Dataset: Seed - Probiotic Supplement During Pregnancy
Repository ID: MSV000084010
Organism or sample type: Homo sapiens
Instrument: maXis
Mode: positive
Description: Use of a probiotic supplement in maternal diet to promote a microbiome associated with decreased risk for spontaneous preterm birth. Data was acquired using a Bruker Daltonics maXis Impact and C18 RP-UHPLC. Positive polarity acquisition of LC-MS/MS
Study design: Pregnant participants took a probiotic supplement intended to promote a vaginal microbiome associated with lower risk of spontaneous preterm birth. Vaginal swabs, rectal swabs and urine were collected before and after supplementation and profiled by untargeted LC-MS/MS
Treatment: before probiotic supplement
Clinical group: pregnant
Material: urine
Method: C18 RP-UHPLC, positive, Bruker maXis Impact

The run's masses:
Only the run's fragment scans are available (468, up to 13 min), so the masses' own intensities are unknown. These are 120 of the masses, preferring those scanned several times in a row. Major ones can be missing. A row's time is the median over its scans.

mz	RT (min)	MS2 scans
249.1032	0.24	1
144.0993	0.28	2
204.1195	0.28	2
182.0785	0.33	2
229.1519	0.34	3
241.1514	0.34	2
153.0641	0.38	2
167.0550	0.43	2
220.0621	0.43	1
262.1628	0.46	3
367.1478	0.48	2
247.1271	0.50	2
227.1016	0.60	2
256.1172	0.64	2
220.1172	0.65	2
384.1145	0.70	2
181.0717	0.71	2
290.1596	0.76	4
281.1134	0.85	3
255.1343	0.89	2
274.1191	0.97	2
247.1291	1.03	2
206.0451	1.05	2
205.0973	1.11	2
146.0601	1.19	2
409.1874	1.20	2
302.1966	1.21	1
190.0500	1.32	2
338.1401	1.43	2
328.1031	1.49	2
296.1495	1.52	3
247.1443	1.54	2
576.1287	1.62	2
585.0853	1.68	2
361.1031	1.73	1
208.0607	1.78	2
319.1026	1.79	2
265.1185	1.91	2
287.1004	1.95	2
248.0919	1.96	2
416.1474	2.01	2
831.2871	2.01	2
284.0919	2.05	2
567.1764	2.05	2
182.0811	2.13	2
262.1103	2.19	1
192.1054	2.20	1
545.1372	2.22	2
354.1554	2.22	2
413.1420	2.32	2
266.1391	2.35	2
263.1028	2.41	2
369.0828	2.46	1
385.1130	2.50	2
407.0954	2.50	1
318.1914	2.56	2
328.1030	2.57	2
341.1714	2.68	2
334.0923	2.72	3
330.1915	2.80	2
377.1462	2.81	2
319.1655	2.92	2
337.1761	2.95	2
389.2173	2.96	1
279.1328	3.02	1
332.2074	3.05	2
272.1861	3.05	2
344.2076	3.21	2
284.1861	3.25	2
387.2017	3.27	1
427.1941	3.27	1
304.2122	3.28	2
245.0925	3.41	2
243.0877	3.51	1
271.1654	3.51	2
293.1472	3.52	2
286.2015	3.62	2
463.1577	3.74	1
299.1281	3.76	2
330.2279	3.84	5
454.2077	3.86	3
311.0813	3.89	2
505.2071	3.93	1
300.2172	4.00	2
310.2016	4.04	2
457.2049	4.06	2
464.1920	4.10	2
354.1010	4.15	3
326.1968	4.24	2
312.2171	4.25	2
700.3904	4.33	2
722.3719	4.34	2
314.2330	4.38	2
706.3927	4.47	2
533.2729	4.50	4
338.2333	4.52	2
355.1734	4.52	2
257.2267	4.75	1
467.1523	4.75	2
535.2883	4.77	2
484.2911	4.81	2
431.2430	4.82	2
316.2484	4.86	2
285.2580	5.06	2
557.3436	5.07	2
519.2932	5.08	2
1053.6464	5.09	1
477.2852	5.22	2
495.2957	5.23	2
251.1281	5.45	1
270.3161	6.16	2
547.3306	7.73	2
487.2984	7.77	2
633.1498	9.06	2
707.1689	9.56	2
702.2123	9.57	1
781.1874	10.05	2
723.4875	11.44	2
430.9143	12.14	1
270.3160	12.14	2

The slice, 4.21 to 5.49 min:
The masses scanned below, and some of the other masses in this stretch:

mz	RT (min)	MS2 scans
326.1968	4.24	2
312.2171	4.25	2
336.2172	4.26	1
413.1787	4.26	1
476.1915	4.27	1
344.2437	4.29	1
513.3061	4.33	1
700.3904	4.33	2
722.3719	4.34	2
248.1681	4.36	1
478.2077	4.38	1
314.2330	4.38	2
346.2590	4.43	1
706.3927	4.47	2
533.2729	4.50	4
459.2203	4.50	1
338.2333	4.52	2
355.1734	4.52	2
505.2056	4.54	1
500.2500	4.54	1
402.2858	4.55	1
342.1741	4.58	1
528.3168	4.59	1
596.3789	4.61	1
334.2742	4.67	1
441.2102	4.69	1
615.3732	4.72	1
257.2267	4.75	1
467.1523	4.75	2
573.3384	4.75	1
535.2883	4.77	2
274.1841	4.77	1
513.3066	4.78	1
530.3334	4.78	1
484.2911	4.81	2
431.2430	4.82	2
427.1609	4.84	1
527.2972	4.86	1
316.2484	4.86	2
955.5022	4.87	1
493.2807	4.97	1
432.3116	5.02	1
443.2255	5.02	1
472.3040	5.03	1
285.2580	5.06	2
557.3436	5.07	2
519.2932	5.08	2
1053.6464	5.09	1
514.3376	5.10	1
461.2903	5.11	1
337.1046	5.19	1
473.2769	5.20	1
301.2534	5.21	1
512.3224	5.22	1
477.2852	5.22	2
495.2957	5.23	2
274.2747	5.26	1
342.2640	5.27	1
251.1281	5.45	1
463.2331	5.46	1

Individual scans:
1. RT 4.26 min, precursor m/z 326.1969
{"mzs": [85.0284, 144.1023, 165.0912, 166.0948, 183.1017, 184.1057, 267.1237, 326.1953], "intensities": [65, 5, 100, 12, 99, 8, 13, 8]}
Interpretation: [M+H]+ of CAR 10:3;O, C17H27NO5 (rule-based lipid annotation).
Peak assignments:
- 85.0284: C4H5O2+
- 144.1023: C7H14NO2+
- 165.0912: C10H13O2+
- 183.1017: C10H15O3+
- 267.1237: C14H19O5+
- 326.1953: C17H28NO5+ precursor

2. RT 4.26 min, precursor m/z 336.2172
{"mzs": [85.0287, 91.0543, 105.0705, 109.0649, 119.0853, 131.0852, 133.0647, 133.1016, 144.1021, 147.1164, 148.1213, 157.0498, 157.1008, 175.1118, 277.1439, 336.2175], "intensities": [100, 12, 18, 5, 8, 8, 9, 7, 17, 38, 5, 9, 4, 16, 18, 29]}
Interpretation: Tentatively the lipid CAR 12:4 (C19H29NO4, [M+H]+). Estimated probability 0.63.
Peak assignments:
- 85.0287: C4H5O2+
- 91.0543: C7H7+
- 105.0705: C8H9+
- 109.0649: C7H9O+
- 119.0853: C9H11+
- 131.0852: C10H11+
- 133.0647: C9H9O+
- 133.1016: C10H13+
- 144.1021: C7H14NO2+
- 147.1164: C11H15+
- 157.0498: C7H9O4+
- 157.1008: C12H13+
- 175.1118: C12H15O+
- 277.1439: C16H21O4+
- 336.2175: C19H30NO4+ precursor

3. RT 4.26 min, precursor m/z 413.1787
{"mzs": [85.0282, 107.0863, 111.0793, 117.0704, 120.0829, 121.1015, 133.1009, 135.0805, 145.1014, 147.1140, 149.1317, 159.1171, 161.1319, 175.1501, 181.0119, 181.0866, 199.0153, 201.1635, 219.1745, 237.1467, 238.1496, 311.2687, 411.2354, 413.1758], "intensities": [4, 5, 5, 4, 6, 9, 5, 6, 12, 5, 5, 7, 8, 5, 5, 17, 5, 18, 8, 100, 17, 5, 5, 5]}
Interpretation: Ion C18H30NaO9+, likely [M+Na]+ of C18H30O9; structure open. This ion alone may not settle the call. Estimated probability 0.79.
Peak assignments:
- 85.0282: C4H5O2+
- 107.0863: C8H11+
- 117.0704: C9H9+
- 121.1015: C9H13+
- 133.1009: C10H13+
- 135.0805: C9H11O+
- 145.1014: C11H13+
- 149.1317: C11H17+
- 159.1171: C12H15+
- 161.1319: C12H17+
- 181.0866: C10H13O3+
- 201.1635: C15H21+
- 219.1745: C15H23O+
- 237.1467: C12H22NaO3+
- 413.1758: C18H30NaO9+ precursor

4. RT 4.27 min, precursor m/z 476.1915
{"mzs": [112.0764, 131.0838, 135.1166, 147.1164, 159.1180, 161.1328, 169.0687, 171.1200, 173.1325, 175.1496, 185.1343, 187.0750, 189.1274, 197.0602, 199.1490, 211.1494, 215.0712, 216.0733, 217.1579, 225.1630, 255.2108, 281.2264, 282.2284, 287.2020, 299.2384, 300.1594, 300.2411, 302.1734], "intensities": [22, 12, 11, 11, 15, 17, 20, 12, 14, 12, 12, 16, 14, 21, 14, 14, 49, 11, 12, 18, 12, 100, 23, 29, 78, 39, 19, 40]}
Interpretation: Ion C24H30NO9+, likely [M+H]+ of C24H29NO9; structure open. A better scan would help confirm this. Estimated probability 0.79.
Peak assignments:
- 112.0764: C6H10NO+
- 135.1166: C10H15+
- 147.1164: C11H15+
- 161.1328: C12H17+
- 173.1325: C13H17+
- 187.0750: C12H11O2+
- 189.1274: C13H17O+
- 197.0602: C13H9O2+
- 199.1490: C15H19+
- 215.0712: C13H11O3+
- 217.1579: C15H21O+
- 225.1630: C17H21+
- 255.2108: C19H27+
- 281.2264: C21H29+
- 300.1594: C18H22NO3+

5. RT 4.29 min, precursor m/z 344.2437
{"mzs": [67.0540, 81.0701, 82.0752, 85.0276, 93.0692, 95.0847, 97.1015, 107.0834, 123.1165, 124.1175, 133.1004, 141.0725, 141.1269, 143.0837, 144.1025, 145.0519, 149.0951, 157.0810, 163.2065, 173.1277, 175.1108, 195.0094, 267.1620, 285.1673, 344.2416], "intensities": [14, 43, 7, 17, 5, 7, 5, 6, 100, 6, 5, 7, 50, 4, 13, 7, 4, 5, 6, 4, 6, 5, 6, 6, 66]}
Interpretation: Ion C18H34NO5+, likely [M+H]+ of C18H33NO5; structure open. Estimated probability 0.84.
Peak assignments:
- 67.0540: C5H7+
- 81.0701: C6H9+
- 85.0276: C4H5O2+
- 93.0692: C7H9+
- 95.0847: C7H11+
- 97.1015: C7H13+
- 123.1165: C9H15+
- 133.1004: C10H13+
- 141.1269: C9H17O+
- 144.1025: C7H14NO2+
- 149.0951: C10H13O+
- 175.1108: C12H15O+
- 344.2416: C18H34NO5+ precursor

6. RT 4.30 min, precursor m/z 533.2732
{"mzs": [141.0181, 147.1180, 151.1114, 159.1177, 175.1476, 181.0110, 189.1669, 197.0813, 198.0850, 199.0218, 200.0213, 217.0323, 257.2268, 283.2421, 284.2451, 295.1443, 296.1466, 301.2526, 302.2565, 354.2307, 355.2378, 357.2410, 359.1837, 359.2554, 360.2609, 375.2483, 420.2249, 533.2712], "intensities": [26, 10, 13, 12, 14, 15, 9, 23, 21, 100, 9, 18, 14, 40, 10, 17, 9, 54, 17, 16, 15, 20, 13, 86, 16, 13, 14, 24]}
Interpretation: Ion C27H42NaO9+, likely [M+Na]+ of C27H42O9; structure open. Estimated probability 0.93.
Peak assignments:
- 141.0181: C6H5O4+
- 151.1114: C10H15O+
- 159.1177: C12H15+
- 175.1476: C13H19+
- 181.0110: C6H6NaO5+
- 197.0813: C10H13O4+
- 199.0218: C6H8NaO6+
- 217.0323: C6H10NaO7+
- 257.2268: C19H29+
- 283.2421: C21H31+
- 301.2526: C21H33O+
- 357.2410: C21H34NaO3+
- 359.1837: C19H28NaO5+
- 359.2554: C21H36NaO3+
- 533.2712: C27H42NaO9+ precursor

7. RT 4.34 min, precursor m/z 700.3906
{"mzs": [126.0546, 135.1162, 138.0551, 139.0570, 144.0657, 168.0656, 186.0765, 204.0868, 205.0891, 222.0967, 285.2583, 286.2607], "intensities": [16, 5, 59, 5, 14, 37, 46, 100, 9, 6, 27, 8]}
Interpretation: Ion formula C35H58NO13+; adduct and structure open. Estimated probability 0.92.
Peak assignments:
- 126.0546: C6H8NO2+
- 135.1162: C10H15+
- 138.0551: C7H8NO2+
- 144.0657: C6H10NO3+
- 168.0656: C8H10NO3+
- 186.0765: C8H12NO4+
- 204.0868: C8H14NO5+
- 222.0967: C8H16NO6+
- 285.2583: C21H33+

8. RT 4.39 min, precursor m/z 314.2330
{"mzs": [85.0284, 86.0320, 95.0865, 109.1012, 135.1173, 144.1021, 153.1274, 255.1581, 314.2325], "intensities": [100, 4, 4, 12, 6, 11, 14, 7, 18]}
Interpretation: Level 3: CAR 10:1 | C17H31NO4 | [M+H]+.
Peak assignments:
- 85.0284: C4H5O2+
- 95.0865: C7H11+
- 109.1012: C8H13+
- 135.1173: C10H15+
- 144.1021: C7H14NO2+
- 153.1274: C10H17O+
- 255.1581: C14H23O4+
- 314.2325: C17H32NO4+ precursor

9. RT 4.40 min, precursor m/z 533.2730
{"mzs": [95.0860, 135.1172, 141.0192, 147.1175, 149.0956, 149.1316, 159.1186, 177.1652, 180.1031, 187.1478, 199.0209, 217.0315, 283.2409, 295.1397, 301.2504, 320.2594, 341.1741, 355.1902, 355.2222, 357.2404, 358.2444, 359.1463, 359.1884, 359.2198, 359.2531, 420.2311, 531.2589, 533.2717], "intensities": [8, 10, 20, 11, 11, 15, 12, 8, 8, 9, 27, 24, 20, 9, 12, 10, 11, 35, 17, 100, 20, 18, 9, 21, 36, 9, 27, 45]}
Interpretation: Ion formula C27H42NaO9+; adduct and structure open. Estimated probability 0.91.
Peak assignments:
- 95.0860: C7H11+
- 135.1172: C10H15+
- 141.0192: C6H5O4+
- 147.1175: C11H15+
- 149.0956: C10H13O+
- 149.1316: C11H17+
- 187.1478: C14H19+
- 199.0209: C6H8NaO6+
- 217.0315: C6H10NaO7+
- 283.2409: C21H31+
- 295.1397: C12H23O8+
- 301.2504: C19H34NaO+
- 357.2404: C21H34NaO3+
- 359.1463: C18H24NaO6+
- 359.2198: C20H32NaO4+
- 533.2717: C27H42NaO9+ precursor

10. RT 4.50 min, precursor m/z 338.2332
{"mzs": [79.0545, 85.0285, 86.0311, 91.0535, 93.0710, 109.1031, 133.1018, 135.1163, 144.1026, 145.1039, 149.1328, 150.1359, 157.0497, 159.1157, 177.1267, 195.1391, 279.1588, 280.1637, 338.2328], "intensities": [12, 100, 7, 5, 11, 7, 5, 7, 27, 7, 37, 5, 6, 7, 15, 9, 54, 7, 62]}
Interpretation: Fragments are those of a acylcarnitine. Mass fits CAR 12:3, C19H31NO4, as [M+H]+.
Peak assignments:
- 79.0545: C6H7+
- 85.0285: C4H5O2+
- 91.0535: C7H7+
- 133.1018: C10H13+
- 135.1163: C10H15+
- 144.1026: C7H14NO2+
- 149.1328: C11H17+
- 157.0497: C7H9O4+
- 177.1267: C12H17O+
- 279.1588: C16H23O4+
- 338.2328: C19H32NO4+ precursor

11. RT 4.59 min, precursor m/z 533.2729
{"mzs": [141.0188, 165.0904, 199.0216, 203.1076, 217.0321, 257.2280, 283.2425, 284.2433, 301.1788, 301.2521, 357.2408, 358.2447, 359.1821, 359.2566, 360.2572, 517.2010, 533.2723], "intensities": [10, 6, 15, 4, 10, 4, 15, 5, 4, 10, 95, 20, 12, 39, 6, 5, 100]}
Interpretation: Ion C27H42NaO9+, likely [M+Na]+ of C27H42O9; structure open. Estimated probability 0.96. Likely class: Steroids and steroid derivatives.
Peak assignments:
- 141.0188: C6H5O4+
- 165.0904: C10H13O2+
- 199.0216: C6H8NaO6+
- 203.1076: C13H15O2+
- 217.0321: C6H10NaO7+
- 283.2425: C21H31+
- 301.1788: C19H25O3+
- 301.2521: C21H33O+
- 357.2408: C21H34NaO3+
- 359.1821: C19H28NaO5+
- 359.2566: C21H36NaO3+
- 533.2723: C27H42NaO9+ precursor
Structure candidates for C27H42O9 [M+Na]+, most likely first:
- 17alpha-hydroxypregnanolone glucuronide, CC(=O)C1(O)CCC2C3CCC4CC(OC5OC(C(=O)O)C(O)C(O)C5O)CCC4(C)C3CCC21C (0.27)
- CC12CCC(O)CC1CCC1C2CCC2(C)C(C(=O)COC3OC(C(=O)O)C(O)C(O)C3O)CCC12 (0.08)
- CC12CCC(OC3OC(C(=O)O)C(O)C(O)C3O)CC1CCC1C2CCC2(C)C(C(=O)CO)CCC12 (0.08)
- other (0.57)

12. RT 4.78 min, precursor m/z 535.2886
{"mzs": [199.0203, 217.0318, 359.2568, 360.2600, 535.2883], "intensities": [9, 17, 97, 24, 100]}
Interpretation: Ion C27H44NaO9+, likely [M+Na]+ of C27H44O9; structure open. Estimated probability 0.97.
Peak assignments:
- 217.0318: C6H10NaO7+
- 359.2568: C21H36NaO3+
- 535.2883: C27H44NaO9+ precursor
Structure candidates for C27H44O9 [M+Na]+, most likely first:
- Pregnanetriol 3a-O-b-glucuronide, CC(O)C1(O)CCC2C3CCC4CC(OC5OC(C(=O)O)C(O)C(O)C5O)CCC4(C)C3CCC21C (0.09)
- CC(O)C1CCC2C3CC(O)C4CC(OC5OC(C(=O)O)C(O)C(O)C5O)CCC4(C)C3CCC12C (0.04)
- other (0.87)

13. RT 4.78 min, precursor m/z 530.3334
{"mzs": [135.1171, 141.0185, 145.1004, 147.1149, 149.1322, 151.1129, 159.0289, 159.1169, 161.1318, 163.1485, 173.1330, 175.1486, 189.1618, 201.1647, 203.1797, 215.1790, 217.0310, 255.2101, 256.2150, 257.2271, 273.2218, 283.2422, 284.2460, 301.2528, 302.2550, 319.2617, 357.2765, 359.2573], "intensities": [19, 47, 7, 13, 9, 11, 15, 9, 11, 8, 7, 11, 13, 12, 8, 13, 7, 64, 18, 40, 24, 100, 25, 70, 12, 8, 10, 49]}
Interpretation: Comes out with scan 12, and together they fit one molecule, C27H44O9, as [M+Na]+ there and [M+NH4]+ here. The ion is then C27H48NO9+.
Peak assignments:
- 135.1171: C10H15+
- 141.0185: C6H5O4+
- 145.1004: C11H13+
- 149.1322: C11H17+
- 159.0289: C6H7O5+
- 159.1169: C12H15+
- 161.1318: C12H17+
- 163.1485: C12H19+
- 173.1330: C13H17+
- 175.1486: C13H19+
- 201.1647: C15H21+
- 203.1797: C15H23+
- 215.1790: C16H23+
- 255.2101: C19H27+
- 257.2271: C19H29+
- 273.2218: C19H29O+
- 283.2422: C21H31+
- 301.2528: C21H33O+
Structure candidates for C27H44O9 [M+NH4]+, most likely first:
- Pregnanetriol 3a-O-b-glucuronide, CC(O)C1(O)CCC2C3CCC4CC(OC5OC(C(=O)O)C(O)C(O)C5O)CCC4(C)C3CCC21C (0.14)
- CC12CCC(O)CC1CCC1C2CCC2(C)C(C(CO)OC3OC(C(=O)O)C(O)C(O)C3O)CCC12 (0.04)
- other (0.82)

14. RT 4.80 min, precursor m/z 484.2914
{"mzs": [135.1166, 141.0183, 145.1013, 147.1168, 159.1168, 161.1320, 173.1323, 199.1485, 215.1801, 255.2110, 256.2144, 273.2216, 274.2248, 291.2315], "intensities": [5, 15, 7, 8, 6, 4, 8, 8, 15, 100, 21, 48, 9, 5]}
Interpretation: Likely Androsterone glucuronide, CC12CCC3C(CCC4CC(OC5OC(C(=O)O)C(O)C(O)C5O)CCC43C)C1CCC2=O or a close isomer (C25H38O8, [M+NH4]+). Estimated probability 0.75.
Peak assignments:
- 135.1166: C10H15+
- 141.0183: C6H5O4+
- 145.1013: C11H13+
- 147.1168: C11H15+
- 159.1168: C12H15+
- 161.1320: C12H17+
- 173.1323: C13H17+
- 199.1485: C15H19+
- 215.1801: C16H23+
- 255.2110: C19H27+
- 273.2216: C19H29O+
- 291.2315: C19H31O2+

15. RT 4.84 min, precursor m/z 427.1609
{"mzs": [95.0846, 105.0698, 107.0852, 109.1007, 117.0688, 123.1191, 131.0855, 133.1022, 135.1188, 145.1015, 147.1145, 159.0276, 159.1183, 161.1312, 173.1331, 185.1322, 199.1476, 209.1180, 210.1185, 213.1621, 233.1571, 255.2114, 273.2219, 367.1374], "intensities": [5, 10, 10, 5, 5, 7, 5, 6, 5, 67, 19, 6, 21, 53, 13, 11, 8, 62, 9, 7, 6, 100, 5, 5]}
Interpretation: Ion formula C20H27O10+; adduct and structure open. Estimated probability 0.94.
Peak assignments:
- 95.0846: C7H11+
- 105.0698: C8H9+
- 107.0852: C8H11+
- 109.1007: C8H13+
- 131.0855: C10H11+
- 145.1015: C11H13+
- 173.1331: C13H17+
- 185.1322: C14H17+
- 199.1476: C15H19+
- 209.1180: C12H17O3+
- 367.1374: C18H23O8+

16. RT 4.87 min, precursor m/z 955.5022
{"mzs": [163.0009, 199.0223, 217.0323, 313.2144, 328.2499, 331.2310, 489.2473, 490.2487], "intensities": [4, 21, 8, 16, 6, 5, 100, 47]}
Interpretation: Comes out with scan 14, and together they fit one molecule, C25H38O8, as [M+NH4]+ there and [2M+Na]+ here. So this ion is probably C50H76NaO16+.
Peak assignments:
- 163.0009: C6H4NaO4+
- 217.0323: C6H10NaO7+
- 313.2144: C19H30NaO2+

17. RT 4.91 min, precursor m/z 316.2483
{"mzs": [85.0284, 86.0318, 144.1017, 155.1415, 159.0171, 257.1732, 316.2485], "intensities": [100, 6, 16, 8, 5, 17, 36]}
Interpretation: CAR 10:0, C17H33NO4, [M+H]+ (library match). Branching and the place of the chain on the backbone are not determined.
Peak assignments:
- 85.0284: C4H5O2+
- 144.1017: C7H14NO2+
- 316.2485: C17H34NO4+ precursor

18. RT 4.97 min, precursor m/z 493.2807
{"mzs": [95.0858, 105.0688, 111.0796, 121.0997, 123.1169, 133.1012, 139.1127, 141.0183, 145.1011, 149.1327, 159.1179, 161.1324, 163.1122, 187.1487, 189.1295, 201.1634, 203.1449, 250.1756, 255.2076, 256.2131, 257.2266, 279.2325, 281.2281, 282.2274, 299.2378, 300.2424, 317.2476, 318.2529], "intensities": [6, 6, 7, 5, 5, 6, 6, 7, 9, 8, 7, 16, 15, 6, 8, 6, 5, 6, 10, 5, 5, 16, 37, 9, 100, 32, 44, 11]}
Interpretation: Ion formula C27H41O8+; adduct and structure open. Estimated probability 0.99.
Peak assignments:
- 95.0858: C7H11+
- 111.0796: C7H11O+
- 123.1169: C9H15+
- 133.1012: C10H13+
- 139.1127: C9H15O+
- 141.0183: C6H5O4+
- 145.1011: C11H13+
- 149.1327: C11H17+
- 161.1324: C12H17+
- 163.1122: C11H15O+
- 187.1487: C14H19+
- 201.1634: C15H21+
- 257.2266: C19H29+
- 279.2325: C18H31O2+
- 299.2378: C21H31O+
- 317.2476: C21H33O2+

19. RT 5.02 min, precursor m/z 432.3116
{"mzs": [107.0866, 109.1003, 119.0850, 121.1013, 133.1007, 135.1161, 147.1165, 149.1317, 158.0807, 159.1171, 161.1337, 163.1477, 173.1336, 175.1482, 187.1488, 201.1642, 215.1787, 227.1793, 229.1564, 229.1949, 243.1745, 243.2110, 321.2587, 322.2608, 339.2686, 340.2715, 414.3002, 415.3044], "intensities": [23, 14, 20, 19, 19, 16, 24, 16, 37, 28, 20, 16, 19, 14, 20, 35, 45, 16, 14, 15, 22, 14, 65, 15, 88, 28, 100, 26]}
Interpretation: Ion formula C26H42NO4+; adduct and structure open. Estimated probability 1.00.
Peak assignments:
- 109.1003: C8H13+
- 119.0850: C9H11+
- 121.1013: C9H13+
- 133.1007: C10H13+
- 135.1161: C10H15+
- 147.1165: C11H15+
- 149.1317: C11H17+
- 158.0807: C7H12NO3+
- 159.1171: C12H15+
- 163.1477: C12H19+
- 175.1482: C13H19+
- 187.1488: C14H19+
- 201.1642: C15H21+
- 215.1787: C16H23+
- 227.1793: C17H23+
- 229.1949: C17H25+
- 243.1745: C17H23O+
- 243.2110: C18H27+
- 321.2587: C24H33+
- 339.2686: C24H35O+
- 414.3002: C26H40NO3+

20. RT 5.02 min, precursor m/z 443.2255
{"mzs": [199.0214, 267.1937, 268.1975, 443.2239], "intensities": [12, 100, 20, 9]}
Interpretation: Ion C20H36NaO9+, likely [M+Na]+ of C20H36O9; structure open. Estimated probability 0.90.
Peak assignments:
- 199.0214: C6H8NaO6+
- 267.1937: C14H28NaO3+
- 443.2239: C20H36NaO9+ precursor

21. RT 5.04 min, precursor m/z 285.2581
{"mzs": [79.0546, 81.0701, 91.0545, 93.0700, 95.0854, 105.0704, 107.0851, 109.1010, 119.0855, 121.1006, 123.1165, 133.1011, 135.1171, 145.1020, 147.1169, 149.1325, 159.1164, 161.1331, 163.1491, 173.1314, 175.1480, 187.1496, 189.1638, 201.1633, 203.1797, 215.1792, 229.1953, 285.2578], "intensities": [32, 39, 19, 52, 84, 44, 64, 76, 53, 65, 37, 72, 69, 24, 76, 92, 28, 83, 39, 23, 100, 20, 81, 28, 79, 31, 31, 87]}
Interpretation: Ion formula C21H33+; adduct and structure open. Possibly formed in the source. Estimated probability 1.00.
Peak assignments:
- 79.0546: C6H7+
- 81.0701: C6H9+
- 91.0545: C7H7+
- 93.0700: C7H9+
- 95.0854: C7H11+
- 105.0704: C8H9+
- 107.0851: C8H11+
- 109.1010: C8H13+
- 119.0855: C9H11+
- 121.1006: C9H13+
- 123.1165: C9H15+
- 133.1011: C10H13+
- 135.1171: C10H15+
- 145.1020: C11H13+
- 147.1169: C11H15+
- 149.1325: C11H17+
- 159.1164: C12H15+
- 161.1331: C12H17+
- 175.1480: C13H19+
- 189.1638: C14H21+
- 201.1633: C15H21+
- 203.1797: C15H23+
- 215.1792: C16H23+
- 229.1953: C17H25+
- 285.2578: C21H33+ precursor

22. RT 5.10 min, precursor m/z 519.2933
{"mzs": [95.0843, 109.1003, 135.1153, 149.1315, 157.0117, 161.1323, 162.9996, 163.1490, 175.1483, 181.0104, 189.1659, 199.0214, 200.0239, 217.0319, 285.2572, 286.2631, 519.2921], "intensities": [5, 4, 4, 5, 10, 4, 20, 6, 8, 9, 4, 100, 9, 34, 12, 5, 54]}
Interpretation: Likely Pregnanediol glucuronide, CC(O)C1CCC2C3CCC4CC(OC5OC(C(=O)O)C(O)C(O)C5O)CCC4(C)C3CCC12C or a close isomer (C27H44O8, [M+Na]+). Estimated probability 0.72. Likely class: Steroids and steroid derivatives.
Peak assignments:
- 109.1003: C8H13+
- 149.1315: C11H17+
- 157.0117: C4H6NaO5+
- 161.1323: C12H17+
- 162.9996: C6H4NaO4+
- 163.1490: C12H19+
- 175.1483: C13H19+
- 181.0104: C6H6NaO5+
- 199.0214: C6H8NaO6+
- 217.0319: C6H10NaO7+
- 285.2572: C21H33+
- 519.2921: C27H44NaO8+ precursor

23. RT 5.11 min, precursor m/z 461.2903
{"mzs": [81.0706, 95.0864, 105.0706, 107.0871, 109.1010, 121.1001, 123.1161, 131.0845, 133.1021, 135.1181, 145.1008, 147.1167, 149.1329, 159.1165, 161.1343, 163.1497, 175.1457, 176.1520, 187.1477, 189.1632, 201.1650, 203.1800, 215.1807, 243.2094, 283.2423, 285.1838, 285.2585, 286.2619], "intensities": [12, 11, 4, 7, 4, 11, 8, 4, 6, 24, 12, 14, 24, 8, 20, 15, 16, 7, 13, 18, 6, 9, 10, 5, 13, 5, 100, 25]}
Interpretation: Elutes with scan 22, and the two masses fit one molecule, C27H44O8, as [M+Na]+ there and [M+H-2H2O]+ here. The ion is then C27H41O6+.
Peak assignments:
- 81.0706: C6H9+
- 95.0864: C7H11+
- 105.0706: C8H9+
- 109.1010: C8H13+
- 123.1161: C9H15+
- 133.1021: C10H13+
- 145.1008: C11H13+
- 147.1167: C11H15+
- 149.1329: C11H17+
- 159.1165: C12H15+
- 187.1477: C14H19+
- 189.1632: C14H21+
- 203.1800: C15H23+
- 283.2423: C21H31+
- 285.1838: C19H25O2+
- 285.2585: C21H33+
Structure candidates for C27H44O8 [M+H-2H2O]+, most likely first:
- Pregnanediol glucuronide, CC(O)C1CCC2C3CCC4CC(OC5OC(C(=O)O)C(O)C(O)C5O)CCC4(C)C3CCC12C (0.27)
- other (0.73)

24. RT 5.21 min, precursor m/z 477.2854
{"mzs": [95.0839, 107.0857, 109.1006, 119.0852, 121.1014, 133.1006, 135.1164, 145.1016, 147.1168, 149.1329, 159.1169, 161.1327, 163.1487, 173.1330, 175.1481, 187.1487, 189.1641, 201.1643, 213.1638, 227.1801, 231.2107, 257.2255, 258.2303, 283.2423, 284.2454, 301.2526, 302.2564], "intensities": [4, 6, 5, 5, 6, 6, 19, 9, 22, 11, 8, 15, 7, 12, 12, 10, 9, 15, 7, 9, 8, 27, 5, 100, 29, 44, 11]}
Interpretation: Ion formula probably C27H41O7+. Estimated probability 0.72.
Peak assignments:
- 107.0857: C8H11+
- 109.1006: C8H13+
- 119.0852: C9H11+
- 121.1014: C9H13+
- 133.1006: C10H13+
- 135.1164: C10H15+
- 145.1016: C11H13+
- 147.1168: C11H15+
- 149.1329: C11H17+
- 159.1169: C12H15+
- 161.1327: C12H17+
- 163.1487: C12H19+
- 173.1330: C13H17+
- 175.1481: C13H19+
- 187.1487: C14H19+
- 189.1641: C14H21+
- 201.1643: C15H21+
- 213.1638: C16H21+
- 227.1801: C17H23+
- 231.2107: C17H27+
- 257.2255: C19H29+
- 283.2423: C21H31+
- 301.2526: C21H33O+

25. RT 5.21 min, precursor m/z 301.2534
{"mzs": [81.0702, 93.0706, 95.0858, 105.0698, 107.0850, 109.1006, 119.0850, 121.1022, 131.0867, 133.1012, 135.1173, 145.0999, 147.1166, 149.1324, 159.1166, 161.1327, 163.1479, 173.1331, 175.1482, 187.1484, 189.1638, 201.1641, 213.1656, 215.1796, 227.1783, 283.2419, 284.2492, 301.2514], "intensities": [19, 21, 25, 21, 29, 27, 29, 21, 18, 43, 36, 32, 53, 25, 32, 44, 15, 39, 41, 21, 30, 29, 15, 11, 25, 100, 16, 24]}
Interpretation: Ion formula C21H33O+; adduct and structure open. Estimated probability 1.00. Likely class: Steroids and steroid derivatives.
Peak assignments:
- 81.0702: C6H9+
- 93.0706: C7H9+
- 95.0858: C7H11+
- 105.0698: C8H9+
- 107.0850: C8H11+
- 109.1006: C8H13+
- 119.0850: C9H11+
- 133.1012: C10H13+
- 135.1173: C10H15+
- 147.1166: C11H15+
- 149.1324: C11H17+
- 159.1166: C12H15+
- 161.1327: C12H17+
- 163.1479: C12H19+
- 173.1331: C13H17+
- 175.1482: C13H19+
- 187.1484: C14H19+
- 189.1638: C14H21+
- 201.1641: C15H21+
- 215.1796: C16H23+
- 283.2419: C21H31+
- 284.2492: C21H32+•
- 301.2514: C21H33O+ precursor

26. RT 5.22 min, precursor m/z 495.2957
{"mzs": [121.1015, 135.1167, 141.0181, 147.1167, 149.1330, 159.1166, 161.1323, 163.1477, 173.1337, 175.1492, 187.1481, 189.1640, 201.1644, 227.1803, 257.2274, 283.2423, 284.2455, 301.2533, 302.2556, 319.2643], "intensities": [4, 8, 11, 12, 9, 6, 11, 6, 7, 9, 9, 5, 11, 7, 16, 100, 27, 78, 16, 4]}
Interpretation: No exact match. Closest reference: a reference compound, CC(CC(=O)O)C1CCC2C3C(O)CC4CC(OC5OC(C(=O)O)C(O)C(O)C5O)CCC4(C)C3CCC12C ([M+H-H2O]+ 537.3058), shifted by -42.0106 (-C2H2O). Ion formula C27H43O8+. Treat the relationship as a lead only.
Peak assignments:
- 121.1015: C9H13+
- 135.1167: C10H15+
- 141.0181: C6H5O4+
- 147.1167: C11H15+
- 149.1330: C11H17+
- 159.1166: C12H15+
- 161.1323: C12H17+
- 163.1477: C12H19+
- 187.1481: C14H19+
- 189.1640: C14H21+
- 201.1644: C15H21+
- 283.2423: C21H31+
- 301.2533: C21H33O+

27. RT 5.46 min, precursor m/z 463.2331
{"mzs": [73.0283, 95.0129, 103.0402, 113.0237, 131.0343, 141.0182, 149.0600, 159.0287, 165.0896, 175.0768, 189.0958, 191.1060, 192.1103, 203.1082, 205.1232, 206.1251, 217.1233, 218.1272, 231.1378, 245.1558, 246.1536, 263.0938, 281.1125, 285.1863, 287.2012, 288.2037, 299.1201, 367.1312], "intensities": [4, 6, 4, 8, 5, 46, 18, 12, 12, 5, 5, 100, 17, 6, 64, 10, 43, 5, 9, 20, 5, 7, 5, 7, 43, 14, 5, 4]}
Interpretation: Ion formula C25H35O8+; adduct and structure open. Estimated probability 0.98.
Peak assignments:
- 73.0283: C3H5O2+
- 95.0129: C5H3O2+
- 113.0237: C5H5O3+
- 131.0343: C5H7O4+
- 141.0182: C6H5O4+
- 149.0600: C9H9O2+
- 159.0287: C6H7O5+
- 191.1060: C12H15O2+
- 205.1232: C13H17O2+
- 231.1378: C15H19O2+
- 287.2012: C19H27O2+

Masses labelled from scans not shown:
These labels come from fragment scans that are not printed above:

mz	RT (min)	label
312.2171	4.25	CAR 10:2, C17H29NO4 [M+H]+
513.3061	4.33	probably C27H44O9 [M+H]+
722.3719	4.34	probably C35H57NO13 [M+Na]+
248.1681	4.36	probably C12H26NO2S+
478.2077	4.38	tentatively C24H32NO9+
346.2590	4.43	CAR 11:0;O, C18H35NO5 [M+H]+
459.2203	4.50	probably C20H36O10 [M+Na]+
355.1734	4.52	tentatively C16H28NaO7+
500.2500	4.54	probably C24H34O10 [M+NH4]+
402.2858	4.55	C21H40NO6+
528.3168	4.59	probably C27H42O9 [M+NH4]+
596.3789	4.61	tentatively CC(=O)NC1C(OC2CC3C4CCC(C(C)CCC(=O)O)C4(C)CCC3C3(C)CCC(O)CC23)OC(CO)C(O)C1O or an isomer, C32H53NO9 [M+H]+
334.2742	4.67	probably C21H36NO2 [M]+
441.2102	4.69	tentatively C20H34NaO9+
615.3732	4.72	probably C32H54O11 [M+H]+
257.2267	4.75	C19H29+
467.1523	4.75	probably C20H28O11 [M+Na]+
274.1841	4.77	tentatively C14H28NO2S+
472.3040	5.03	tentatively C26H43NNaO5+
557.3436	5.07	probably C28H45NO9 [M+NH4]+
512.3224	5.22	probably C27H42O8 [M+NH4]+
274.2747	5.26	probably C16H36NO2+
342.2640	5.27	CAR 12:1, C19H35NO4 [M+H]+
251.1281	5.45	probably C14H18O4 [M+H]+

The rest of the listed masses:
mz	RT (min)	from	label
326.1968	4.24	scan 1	CAR 10:3;O, C17H27NO5 [M+H]+
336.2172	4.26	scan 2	tentatively CAR 12:4, C19H29NO4 [M+H]+
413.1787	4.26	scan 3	probably C18H30O9 [M+Na]+
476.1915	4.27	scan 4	probably C24H29NO9 [M+H]+
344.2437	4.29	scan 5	probably C18H33NO5 [M+H]+
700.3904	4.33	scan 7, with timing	probably [M+H]+ of the molecule that gives 722.3719 (C35H57NO13)
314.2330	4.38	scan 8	CAR 10:1, C17H31NO4 [M+H]+
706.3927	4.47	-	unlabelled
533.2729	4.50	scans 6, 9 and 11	probably C27H42O9 [M+Na]+
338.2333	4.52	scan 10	CAR 12:3, C19H31NO4 [M+H]+
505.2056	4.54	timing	probably [M+Na]+ of the molecule that gives 500.2500 (C24H34O10)
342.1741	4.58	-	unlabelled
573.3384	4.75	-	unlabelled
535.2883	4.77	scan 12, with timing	probably [M+Na]+ of the molecule that gives 530.3334 (C27H44O9)
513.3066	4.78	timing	probably [M+H]+ of the molecule that gives 530.3334 (C27H44O9)
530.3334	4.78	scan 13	probably C27H44O9 [M+NH4]+
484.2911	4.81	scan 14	likely Androsterone glucuronide or an isomer, C25H38O8 [M+NH4]+
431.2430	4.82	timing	probably [M+H-2H2O]+ of the molecule that gives 484.2911 (likely Androsterone glucuronide or an isomer)
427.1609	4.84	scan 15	C20H27O10+
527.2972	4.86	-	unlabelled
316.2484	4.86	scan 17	putatively CAR 10:0, C17H33NO4 [M+H]+
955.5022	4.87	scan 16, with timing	probably [2M+Na]+ of the molecule that gives 484.2911 (likely Androsterone glucuronide or an isomer)
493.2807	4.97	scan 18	C27H41O8+
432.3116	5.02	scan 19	C26H42NO4+
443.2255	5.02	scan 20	probably C20H36O9 [M+Na]+
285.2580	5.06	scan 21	C21H33+
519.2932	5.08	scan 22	likely Pregnanediol glucuronide or an isomer, C27H44O8 [M+Na]+
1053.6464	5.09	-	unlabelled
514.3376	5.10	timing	probably [M+NH4]+ of the molecule that gives 519.2932 (likely Pregnanediol glucuronide or an isomer)
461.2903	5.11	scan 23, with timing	probably [M+H-2H2O]+ of the molecule that gives 519.2932 (likely Pregnanediol glucuronide or an isomer)
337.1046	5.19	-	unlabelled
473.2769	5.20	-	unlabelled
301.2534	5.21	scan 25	C21H33O+
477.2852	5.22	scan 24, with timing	probably [M+H-H2O]+ of the molecule that gives 512.3224 (C27H42O8)
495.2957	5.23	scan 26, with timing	probably [M+H]+ of the molecule that gives 512.3224 (C27H42O8)
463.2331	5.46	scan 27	C25H35O8+

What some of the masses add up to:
- At 4.34 min, 2 masses probably come from one molecule, C35H57NO13: 722.3719 [M+Na]+ and 700.3904 [M+H]+.
- At 4.54 min, 2 masses probably come from one molecule, C24H34O10: 500.2500 [M+NH4]+ and 505.2056 [M+Na]+.
- At 4.78 min, 3 masses probably come from one molecule, C27H44O9: 530.3334 [M+NH4]+, 513.3066 [M+H]+ and 535.2883 [M+Na]+.
- At 4.81 min, 3 masses probably come from one molecule, likely Androsterone glucuronide or an isomer (C25H38O8): 484.2911 [M+NH4]+, 431.2430 [M+H-2H2O]+ and 955.5022 [2M+Na]+.
- At 5.08 min, 3 masses probably come from one molecule, likely Pregnanediol glucuronide or an isomer (C27H44O8): 519.2932 [M+Na]+, 514.3376 [M+NH4]+ and 461.2903 [M+H-2H2O]+.
- At 5.22 min, 3 masses probably come from one molecule, C27H42O8: 512.3224 [M+NH4]+, 495.2957 [M+H]+ and 477.2852 [M+H-H2O]+.